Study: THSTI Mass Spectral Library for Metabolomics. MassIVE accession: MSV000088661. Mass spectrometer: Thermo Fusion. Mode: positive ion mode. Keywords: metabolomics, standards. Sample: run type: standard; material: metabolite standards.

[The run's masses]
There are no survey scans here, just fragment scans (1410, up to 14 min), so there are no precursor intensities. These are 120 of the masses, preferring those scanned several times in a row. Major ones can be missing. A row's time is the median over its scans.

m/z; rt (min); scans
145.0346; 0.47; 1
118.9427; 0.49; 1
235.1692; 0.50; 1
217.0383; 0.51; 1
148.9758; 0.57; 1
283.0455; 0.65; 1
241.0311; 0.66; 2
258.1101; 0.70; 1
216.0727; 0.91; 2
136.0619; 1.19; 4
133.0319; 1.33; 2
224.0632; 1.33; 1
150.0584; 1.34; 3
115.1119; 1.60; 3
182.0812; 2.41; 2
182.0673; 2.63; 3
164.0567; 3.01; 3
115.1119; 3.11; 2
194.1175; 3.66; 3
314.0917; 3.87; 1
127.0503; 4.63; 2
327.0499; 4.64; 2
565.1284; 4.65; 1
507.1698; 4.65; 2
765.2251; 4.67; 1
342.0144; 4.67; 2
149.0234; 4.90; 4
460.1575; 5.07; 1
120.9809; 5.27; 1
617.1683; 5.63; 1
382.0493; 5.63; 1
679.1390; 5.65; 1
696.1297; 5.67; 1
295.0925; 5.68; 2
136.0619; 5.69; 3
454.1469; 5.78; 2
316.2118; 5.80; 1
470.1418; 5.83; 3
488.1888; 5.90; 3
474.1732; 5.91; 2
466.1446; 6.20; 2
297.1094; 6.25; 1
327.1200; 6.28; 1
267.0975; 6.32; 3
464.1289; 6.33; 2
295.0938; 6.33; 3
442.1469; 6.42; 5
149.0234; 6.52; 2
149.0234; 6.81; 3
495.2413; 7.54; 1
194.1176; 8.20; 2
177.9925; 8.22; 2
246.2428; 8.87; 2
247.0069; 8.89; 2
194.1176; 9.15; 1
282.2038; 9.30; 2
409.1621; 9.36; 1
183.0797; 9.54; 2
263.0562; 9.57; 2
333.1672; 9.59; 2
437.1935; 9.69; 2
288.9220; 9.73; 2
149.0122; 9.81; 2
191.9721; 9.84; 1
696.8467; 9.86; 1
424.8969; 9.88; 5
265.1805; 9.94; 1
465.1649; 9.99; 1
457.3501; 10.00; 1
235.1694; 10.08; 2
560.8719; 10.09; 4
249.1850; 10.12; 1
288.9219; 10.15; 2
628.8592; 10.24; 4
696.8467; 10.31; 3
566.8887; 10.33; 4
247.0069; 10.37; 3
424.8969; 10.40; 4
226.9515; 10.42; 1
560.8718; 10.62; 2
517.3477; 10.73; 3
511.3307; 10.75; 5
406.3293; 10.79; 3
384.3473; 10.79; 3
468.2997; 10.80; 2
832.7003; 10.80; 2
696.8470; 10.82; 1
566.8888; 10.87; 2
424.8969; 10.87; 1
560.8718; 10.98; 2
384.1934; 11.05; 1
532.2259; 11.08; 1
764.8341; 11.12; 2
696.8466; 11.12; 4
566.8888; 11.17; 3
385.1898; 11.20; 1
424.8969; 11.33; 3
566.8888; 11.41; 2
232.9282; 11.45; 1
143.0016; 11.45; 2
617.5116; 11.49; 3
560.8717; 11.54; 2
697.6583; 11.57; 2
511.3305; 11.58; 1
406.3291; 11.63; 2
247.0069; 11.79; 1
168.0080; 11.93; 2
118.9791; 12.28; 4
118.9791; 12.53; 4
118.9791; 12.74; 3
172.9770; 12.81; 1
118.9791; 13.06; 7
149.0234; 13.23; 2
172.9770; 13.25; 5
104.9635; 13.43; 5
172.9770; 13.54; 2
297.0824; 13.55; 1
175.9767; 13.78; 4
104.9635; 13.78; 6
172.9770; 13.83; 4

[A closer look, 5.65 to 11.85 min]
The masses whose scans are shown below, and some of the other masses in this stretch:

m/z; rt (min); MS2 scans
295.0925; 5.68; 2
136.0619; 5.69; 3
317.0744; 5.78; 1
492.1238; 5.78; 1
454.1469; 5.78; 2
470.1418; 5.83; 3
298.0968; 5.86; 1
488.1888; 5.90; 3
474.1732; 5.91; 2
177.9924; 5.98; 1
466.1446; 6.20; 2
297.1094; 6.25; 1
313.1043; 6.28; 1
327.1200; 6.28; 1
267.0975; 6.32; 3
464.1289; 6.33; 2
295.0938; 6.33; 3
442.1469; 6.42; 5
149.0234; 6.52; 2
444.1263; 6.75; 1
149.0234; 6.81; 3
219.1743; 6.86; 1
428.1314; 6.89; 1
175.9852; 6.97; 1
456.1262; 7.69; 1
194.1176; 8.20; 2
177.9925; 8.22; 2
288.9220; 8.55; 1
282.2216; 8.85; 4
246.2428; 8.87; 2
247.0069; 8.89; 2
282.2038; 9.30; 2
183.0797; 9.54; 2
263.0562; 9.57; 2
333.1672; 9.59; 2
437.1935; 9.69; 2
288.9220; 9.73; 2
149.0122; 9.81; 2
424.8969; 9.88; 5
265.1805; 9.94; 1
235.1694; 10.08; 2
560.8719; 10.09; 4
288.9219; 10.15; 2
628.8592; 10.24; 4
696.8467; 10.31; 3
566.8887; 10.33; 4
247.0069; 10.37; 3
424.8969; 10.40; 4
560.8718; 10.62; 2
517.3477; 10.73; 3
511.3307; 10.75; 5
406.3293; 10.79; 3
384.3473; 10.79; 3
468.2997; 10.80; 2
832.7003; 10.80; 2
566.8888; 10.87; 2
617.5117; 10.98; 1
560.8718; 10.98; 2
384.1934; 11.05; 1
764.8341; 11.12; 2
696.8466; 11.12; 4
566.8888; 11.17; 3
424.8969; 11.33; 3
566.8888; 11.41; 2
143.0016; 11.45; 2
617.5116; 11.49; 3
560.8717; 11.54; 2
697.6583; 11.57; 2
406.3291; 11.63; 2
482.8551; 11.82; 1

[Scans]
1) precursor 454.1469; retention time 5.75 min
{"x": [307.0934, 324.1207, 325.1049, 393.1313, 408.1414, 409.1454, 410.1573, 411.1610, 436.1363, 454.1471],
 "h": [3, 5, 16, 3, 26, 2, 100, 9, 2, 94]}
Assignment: Best ion formula, uncertain: C22H25NNaO8+.
Assigned peaks: 324.1207 = C17H19NNaO4+; 325.1049 = C17H18NaO5+; 408.1414 = C21H23NNaO6+ (CH2O2 lost); 410.1573 = C21H25NNaO6+ (CO2 lost); 454.1471 = precursor

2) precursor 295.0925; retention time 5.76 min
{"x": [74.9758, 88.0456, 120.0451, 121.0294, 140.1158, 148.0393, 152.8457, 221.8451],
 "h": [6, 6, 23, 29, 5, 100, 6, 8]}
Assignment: Ion C13H15N2O6+, likely [M+H]+ of C13H14N2O6; structure open. Class: Carboxylic acids and derivatives.
Assigned peaks: 120.0451 = C7H6NO+; 121.0294 = C7H5O2+; 148.0393 = C8H6NO2+
Ranked candidates for C13H14N2O6 [M+H]+: 2-[(4-formamidobenzoyl)amino]pentanedioic acid, O=CNc1ccc(C(=O)NC(CCC(=O)O)C(=O)O)cc1 (in silico), p=0.17; something else, p=0.83

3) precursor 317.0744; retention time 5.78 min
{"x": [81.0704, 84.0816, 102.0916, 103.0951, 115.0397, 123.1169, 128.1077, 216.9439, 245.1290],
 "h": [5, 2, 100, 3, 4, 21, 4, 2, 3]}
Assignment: Composition C13H14N2NaO6+; not identified further. This ion alone may not settle the call.

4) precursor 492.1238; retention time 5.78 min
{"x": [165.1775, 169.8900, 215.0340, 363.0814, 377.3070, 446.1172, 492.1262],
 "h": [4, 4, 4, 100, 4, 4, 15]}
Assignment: Ion C20H19N7NaO7+, likely [M+Na]+ of C20H19N7O7; structure open. Class: Carboxylic acids and derivatives. This ion alone may not settle the call.
Assigned peaks: 363.0814 = C15H12N6NaO4+; 492.1262 = precursor

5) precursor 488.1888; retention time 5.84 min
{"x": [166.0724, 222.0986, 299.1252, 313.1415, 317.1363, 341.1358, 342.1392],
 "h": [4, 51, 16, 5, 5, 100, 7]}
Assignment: Ion C21H26N7O7+, likely [M+H]+ of C21H25N7O7; structure open.
Assigned peaks: 313.1415 = C15H17N6O2+; 317.1363 = C14H17N6O3+
Ranked candidates for C21H25N7O7 [M+H]+: CC(=O)N1c2c(nc(N)[nH]c2=O)NCC1CNc1ccc(C(=O)NC(CCC(=O)O)C(=O)O)cc1, p=0.18; CC(=O)Nc1nc2c(c(=O)[nH]1)NC(CNc1ccc(C(=O)NC(CCC(=O)O)C(=O)O)cc1)CN2 (in silico), p=0.03; something else, p=0.79

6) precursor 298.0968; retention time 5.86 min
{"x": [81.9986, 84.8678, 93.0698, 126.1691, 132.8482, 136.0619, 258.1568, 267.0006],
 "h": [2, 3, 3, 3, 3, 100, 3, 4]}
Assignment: Ion C11H16N5O3S+, likely [M+H]+ of C11H15N5O3S; structure open.
Assigned peaks: 136.0619 = C5H6N5+
Ranked candidates for C11H15N5O3S [M+H]+: 5'-methylthioadenosine, CSCC1OC(n2cnc3c(N)ncnc32)C(O)C1O, p=0.24; something else, p=0.76

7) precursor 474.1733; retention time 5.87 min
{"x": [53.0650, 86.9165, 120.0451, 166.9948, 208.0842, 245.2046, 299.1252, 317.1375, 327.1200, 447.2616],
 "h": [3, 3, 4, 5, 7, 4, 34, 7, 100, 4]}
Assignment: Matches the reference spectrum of Folinic acid. Formula C20H23N7O7, ion [M+H]+, structure N=c1nc(O)c2c([nH]1)NCC(CNc1ccc(C(=O)NC(CCC(=O)O)C(=O)O)cc1)N2C=O.
Assigned peaks: 120.0451 = C7H6NO+; 208.0842 = C8H10N5O2+ (*CC1CNc2[nH]c(=N)nc(O)c2N1C=O)

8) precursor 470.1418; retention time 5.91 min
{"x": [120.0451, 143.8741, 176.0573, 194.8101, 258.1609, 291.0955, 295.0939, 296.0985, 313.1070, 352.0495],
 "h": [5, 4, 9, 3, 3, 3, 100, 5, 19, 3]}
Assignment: Appears at about the same time as scan 4, and the two masses fit one molecule, C20H19N7O7, as [M+Na]+ there and [M+H]+ here. So this ion is probably C20H20N7O7+.
Assigned peaks: 120.0451 = C7H6NO+; 176.0573 = C7H6N5O+
Ranked candidates for C20H19N7O7 [M+H]+: N=c1nc(O)c2nc(CN(C=O)c3ccc(C(=O)NC(CCC(=O)O)C(=O)O)cc3)cnc2[nH]1, p=0.45; something else, p=0.55

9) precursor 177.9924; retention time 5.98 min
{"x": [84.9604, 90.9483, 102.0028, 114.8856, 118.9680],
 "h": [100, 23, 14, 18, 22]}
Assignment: Reads as inorganic or metal-containing ion.

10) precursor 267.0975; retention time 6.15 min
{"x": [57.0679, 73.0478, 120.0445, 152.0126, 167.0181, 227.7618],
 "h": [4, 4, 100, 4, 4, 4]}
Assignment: Tentatively Aminobenzoyl-glutamate, Nc1ccc(C(=O)NC(CCC(=O)O)C(=O)O)cc1 (C12H14N2O5, [M+H]+). Class: Carboxylic acids and derivatives.
Assigned peaks: 120.0445 = C7H6NO+
Ranked candidates for C12H14N2O5 [M+H]+: Aminobenzoyl-glutamate, Nc1ccc(C(=O)NC(CCC(=O)O)C(=O)O)cc1, p=0.56; something else, p=0.44

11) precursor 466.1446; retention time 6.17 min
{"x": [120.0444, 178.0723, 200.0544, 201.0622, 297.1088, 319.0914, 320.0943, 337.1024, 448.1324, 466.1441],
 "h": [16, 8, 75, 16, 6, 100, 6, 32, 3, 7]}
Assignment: Tentatively Dihydrofolic acid, Nc1nc(=O)c2c([nH]1)NCC(CNc1ccc(C(=O)NC(CCC(=O)O)C(=O)O)cc1)=N2 (C19H21N7O6, [M+Na]+). Class: Carboxylic acids and derivatives.
Assigned peaks: 120.0444 = C7H6NO+; 200.0544 = C7H7N5NaO+; 201.0622 = C6H9N4O4+; 297.1088 = C13H17N2O6+; 337.1024 = C14H14N6NaO3+; 466.1441 = precursor
Ranked candidates for C19H21N7O6 [M+Na]+: Dihydrofolic acid, Nc1nc(=O)c2c([nH]1)NCC(CNc1ccc(C(=O)NC(CCC(=O)O)C(=O)O)cc1)=N2, p=0.66; something else, p=0.34

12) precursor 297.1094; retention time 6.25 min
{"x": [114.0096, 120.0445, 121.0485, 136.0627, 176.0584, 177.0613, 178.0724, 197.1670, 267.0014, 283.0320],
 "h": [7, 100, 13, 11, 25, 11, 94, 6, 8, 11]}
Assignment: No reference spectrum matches. No confident formula.

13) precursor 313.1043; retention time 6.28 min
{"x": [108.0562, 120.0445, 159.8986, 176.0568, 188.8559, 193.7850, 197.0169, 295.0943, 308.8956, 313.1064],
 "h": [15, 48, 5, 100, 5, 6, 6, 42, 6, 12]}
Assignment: Composition C14H13N6O3+; not identified further.
Assigned peaks: 108.0562 = C5H6N3+; 120.0445 = C7H6NO+; 176.0568 = C7H6N5O+; 295.0943 = C14H11N6O2+ (H2O lost); 313.1064 = precursor

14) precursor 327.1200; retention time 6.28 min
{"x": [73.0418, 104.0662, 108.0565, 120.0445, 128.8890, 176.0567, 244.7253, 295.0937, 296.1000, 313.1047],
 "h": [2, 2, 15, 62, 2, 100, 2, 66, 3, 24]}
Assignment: Ion C15H15N6O3+, likely [M+H]+ of C15H14N6O3; structure open. Class: Pteridines and derivatives.
Assigned peaks: 108.0565 = C5H6N3+; 120.0445 = C7H6NO+; 176.0567 = C7H6N5O+; 295.0937 = C14H11N6O2+ (CH4O lost); 313.1047 = C14H13N6O3+ (CH2 lost)
Ranked candidates for C15H14N6O3 [M+H]+: COC(=O)c1ccc(NCc2cnc3nc(N)nc(O)c3n2)cc1 (in silico), p=0.20; CN(Cc1cnc2nc(N)[nH]c(=O)c2n1)c1ccc(C(=O)O)cc1, p=0.05; something else, p=0.75

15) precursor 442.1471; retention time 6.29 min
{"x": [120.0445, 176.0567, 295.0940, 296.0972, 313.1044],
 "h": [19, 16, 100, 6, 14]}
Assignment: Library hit: folic acid; C19H19N7O6; [M+H]+; Nc1nc(=O)c2nc(CNc3ccc(C(=O)NC(CCC(=O)O)C(=O)O)cc3)cnc2[nH]1.
Assigned peaks: 120.0445 = C7H6NO+; 176.0567 = C7H6N5O+ (*Cc1cnc2[nH]c(N)nc(=O)c2n1); 313.1044 = C14H13N6O3+

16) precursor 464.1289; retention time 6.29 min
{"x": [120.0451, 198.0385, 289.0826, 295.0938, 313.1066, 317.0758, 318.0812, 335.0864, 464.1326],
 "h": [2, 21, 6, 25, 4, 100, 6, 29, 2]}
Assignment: [M+Na]+, C19H19N7O6, C(CCC(=O)O)(NC(=O)c1ccc(NCc2cnc3[nH]c(N)nc(=O)c3n2)cc1)C(=O)O, folic acid [level 2]. Compound class: Organic acids and derivatives / Carboxylic acids and derivatives.
Assigned peaks: 120.0451 = C7H6NO+; 289.0826 = C14H13N2O5+; 335.0864 = C14H12N6NaO3+; 464.1326 = precursor

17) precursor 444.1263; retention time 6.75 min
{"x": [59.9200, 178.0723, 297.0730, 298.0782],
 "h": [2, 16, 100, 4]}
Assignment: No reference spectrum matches. Candidate ion formulas, none certain: C18H26N3O6S2+, score 0.08.

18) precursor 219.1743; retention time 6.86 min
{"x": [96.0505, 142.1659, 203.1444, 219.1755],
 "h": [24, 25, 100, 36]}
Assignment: Composition C15H23O+; not identified further.
Assigned peaks: 203.1444 = C14H19O+ (CH4 lost); 219.1755 = precursor

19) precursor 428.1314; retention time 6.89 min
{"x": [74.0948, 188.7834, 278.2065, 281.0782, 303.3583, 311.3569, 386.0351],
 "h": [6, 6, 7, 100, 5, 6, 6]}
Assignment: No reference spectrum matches. No confident formula.

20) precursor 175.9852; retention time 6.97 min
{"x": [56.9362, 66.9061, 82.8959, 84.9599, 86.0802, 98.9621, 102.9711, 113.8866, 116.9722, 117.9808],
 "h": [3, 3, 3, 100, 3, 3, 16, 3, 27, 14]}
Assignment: Reads as inorganic or metal-containing ion.

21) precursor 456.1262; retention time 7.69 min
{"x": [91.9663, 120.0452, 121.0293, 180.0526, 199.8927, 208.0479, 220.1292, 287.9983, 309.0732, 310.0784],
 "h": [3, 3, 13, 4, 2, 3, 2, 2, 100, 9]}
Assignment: Ion C19H18N7O7+, likely [M+H]+ of C19H17N7O7; structure open. Class: Carboxylic acids and derivatives.
Assigned peaks: 121.0293 = C7H5O2+; 180.0526 = C6H6N5O2+
Ranked candidates for C19H17N7O7 [M+H]+: Nc1nc2nc(C(=O)Nc3ccc(C(=O)NC(CCC(=O)O)C(=O)O)cc3)cnc2c(=O)[nH]1, p=0.31; Nc1nc2ncc(C(=O)Nc3ccc(C(=O)NC(CCC(=O)O)C(=O)O)cc3)nc2c(=O)[nH]1, p=0.21; something else, p=0.48

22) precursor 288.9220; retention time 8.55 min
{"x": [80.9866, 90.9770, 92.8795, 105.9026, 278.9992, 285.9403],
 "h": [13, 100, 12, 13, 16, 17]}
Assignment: Reads as inorganic or metal-containing ion.

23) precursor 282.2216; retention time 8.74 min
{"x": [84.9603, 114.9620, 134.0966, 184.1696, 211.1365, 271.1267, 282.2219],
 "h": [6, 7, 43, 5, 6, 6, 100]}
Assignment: Composition C20H28N+; not identified further.
Assigned peaks: 134.0966 = C9H12N+; 211.1365 = C15H17N+•; 282.2219 = precursor

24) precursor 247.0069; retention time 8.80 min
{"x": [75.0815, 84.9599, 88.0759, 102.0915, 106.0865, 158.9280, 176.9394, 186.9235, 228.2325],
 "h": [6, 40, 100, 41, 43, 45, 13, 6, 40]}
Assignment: Reads as inorganic or metal-containing ion. A better scan would help confirm this.

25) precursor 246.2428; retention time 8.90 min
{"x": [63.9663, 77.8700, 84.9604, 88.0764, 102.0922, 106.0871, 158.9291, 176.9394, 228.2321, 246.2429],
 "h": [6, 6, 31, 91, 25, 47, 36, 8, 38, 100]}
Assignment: Composition C14H32NO2+; not identified further.
Assigned peaks: 228.2321 = C14H30NO+ (H2O lost); 246.2429 = precursor

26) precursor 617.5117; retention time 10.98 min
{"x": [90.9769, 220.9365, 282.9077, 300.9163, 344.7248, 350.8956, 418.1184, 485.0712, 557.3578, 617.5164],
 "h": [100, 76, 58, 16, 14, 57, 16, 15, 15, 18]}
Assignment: Reads as inorganic or metal-containing ion.

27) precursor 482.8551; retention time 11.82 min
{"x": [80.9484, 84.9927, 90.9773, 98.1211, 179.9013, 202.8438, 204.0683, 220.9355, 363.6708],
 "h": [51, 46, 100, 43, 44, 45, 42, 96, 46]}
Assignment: Reads as inorganic or metal-containing ion.

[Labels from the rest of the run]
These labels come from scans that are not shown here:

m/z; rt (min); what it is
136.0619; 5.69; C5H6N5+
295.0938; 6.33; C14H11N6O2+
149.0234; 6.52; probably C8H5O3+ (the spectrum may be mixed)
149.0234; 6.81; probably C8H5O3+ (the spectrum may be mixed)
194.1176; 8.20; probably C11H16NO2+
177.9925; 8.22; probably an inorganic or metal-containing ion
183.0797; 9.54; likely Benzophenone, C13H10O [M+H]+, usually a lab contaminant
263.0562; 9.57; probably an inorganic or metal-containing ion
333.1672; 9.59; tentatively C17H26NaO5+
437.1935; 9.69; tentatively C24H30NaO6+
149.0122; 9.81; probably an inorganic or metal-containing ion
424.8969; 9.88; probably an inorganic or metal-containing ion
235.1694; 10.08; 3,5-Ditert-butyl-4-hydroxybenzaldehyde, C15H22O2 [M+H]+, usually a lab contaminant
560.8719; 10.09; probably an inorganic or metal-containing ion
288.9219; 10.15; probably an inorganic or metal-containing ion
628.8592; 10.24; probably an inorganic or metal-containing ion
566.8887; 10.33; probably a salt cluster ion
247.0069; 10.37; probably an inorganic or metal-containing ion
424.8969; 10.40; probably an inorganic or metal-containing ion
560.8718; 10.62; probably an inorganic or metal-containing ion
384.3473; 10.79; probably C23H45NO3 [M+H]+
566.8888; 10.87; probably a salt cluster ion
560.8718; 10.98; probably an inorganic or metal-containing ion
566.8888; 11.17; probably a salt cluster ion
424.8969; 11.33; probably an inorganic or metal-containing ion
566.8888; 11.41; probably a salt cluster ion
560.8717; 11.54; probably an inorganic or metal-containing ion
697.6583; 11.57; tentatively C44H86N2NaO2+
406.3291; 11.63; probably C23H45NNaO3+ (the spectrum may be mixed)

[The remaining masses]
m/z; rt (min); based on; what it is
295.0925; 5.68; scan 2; probably C13H14N2O6 [M+H]+
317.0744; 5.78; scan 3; probably C13H14N2NaO6+
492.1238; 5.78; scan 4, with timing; probably [M+Na]+ of the molecule that gives 470.1418 (C20H19N7O7)
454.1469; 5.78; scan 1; tentatively C22H25NNaO8+
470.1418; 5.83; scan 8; probably C20H19N7O7 [M+H]+
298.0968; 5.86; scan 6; probably C11H15N5O3S [M+H]+
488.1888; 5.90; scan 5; probably C21H25N7O7 [M+H]+
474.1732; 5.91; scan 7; putatively Folinic acid, C20H23N7O7 [M+H]+
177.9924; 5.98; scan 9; probably an inorganic or metal-containing ion
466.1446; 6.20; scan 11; tentatively Dihydrofolic acid, C19H21N7O6 [M+Na]+
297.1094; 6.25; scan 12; unassigned
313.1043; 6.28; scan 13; C14H13N6O3+
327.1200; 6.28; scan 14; probably C15H14N6O3 [M+H]+
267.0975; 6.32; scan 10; tentatively Aminobenzoyl-glutamate, C12H14N2O5 [M+H]+
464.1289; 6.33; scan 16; putatively folic acid, C19H19N7O6 [M+Na]+
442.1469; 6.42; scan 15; putatively folic acid, C19H19N7O6 [M+H]+
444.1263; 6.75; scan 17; unassigned
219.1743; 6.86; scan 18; C15H23O+
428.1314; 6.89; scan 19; unassigned
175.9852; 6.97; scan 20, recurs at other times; probably an inorganic or metal-containing ion (perhaps background, or a peak's tail)
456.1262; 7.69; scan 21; probably C19H17N7O7 [M+H]+
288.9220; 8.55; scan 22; probably an inorganic or metal-containing ion
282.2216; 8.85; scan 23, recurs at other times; C20H28N+ (perhaps background, or a peak's tail)
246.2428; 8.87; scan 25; C14H32NO2+
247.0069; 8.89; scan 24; probably an inorganic or metal-containing ion
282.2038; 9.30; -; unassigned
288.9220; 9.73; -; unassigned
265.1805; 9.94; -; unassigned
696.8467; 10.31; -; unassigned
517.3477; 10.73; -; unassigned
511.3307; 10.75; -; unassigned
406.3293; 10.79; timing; probably [M+Na]+ of the molecule that gives 384.3473 (C23H45NO3)
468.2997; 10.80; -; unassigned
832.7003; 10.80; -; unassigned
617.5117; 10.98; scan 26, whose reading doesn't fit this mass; unassigned
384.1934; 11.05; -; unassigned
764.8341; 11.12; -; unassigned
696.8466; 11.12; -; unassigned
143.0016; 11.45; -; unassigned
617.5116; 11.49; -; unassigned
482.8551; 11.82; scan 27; probably an inorganic or metal-containing ion

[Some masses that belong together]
- At 5.83 min, 2 masses probably come from one molecule, C20H19N7O7: 470.1418 [M+H]+ and 492.1238 [M+Na]+.
- At 10.79 min, 2 masses probably come from one molecule, C23H45NO3: 384.3473 [M+H]+ and 406.3293 [M+Na]+.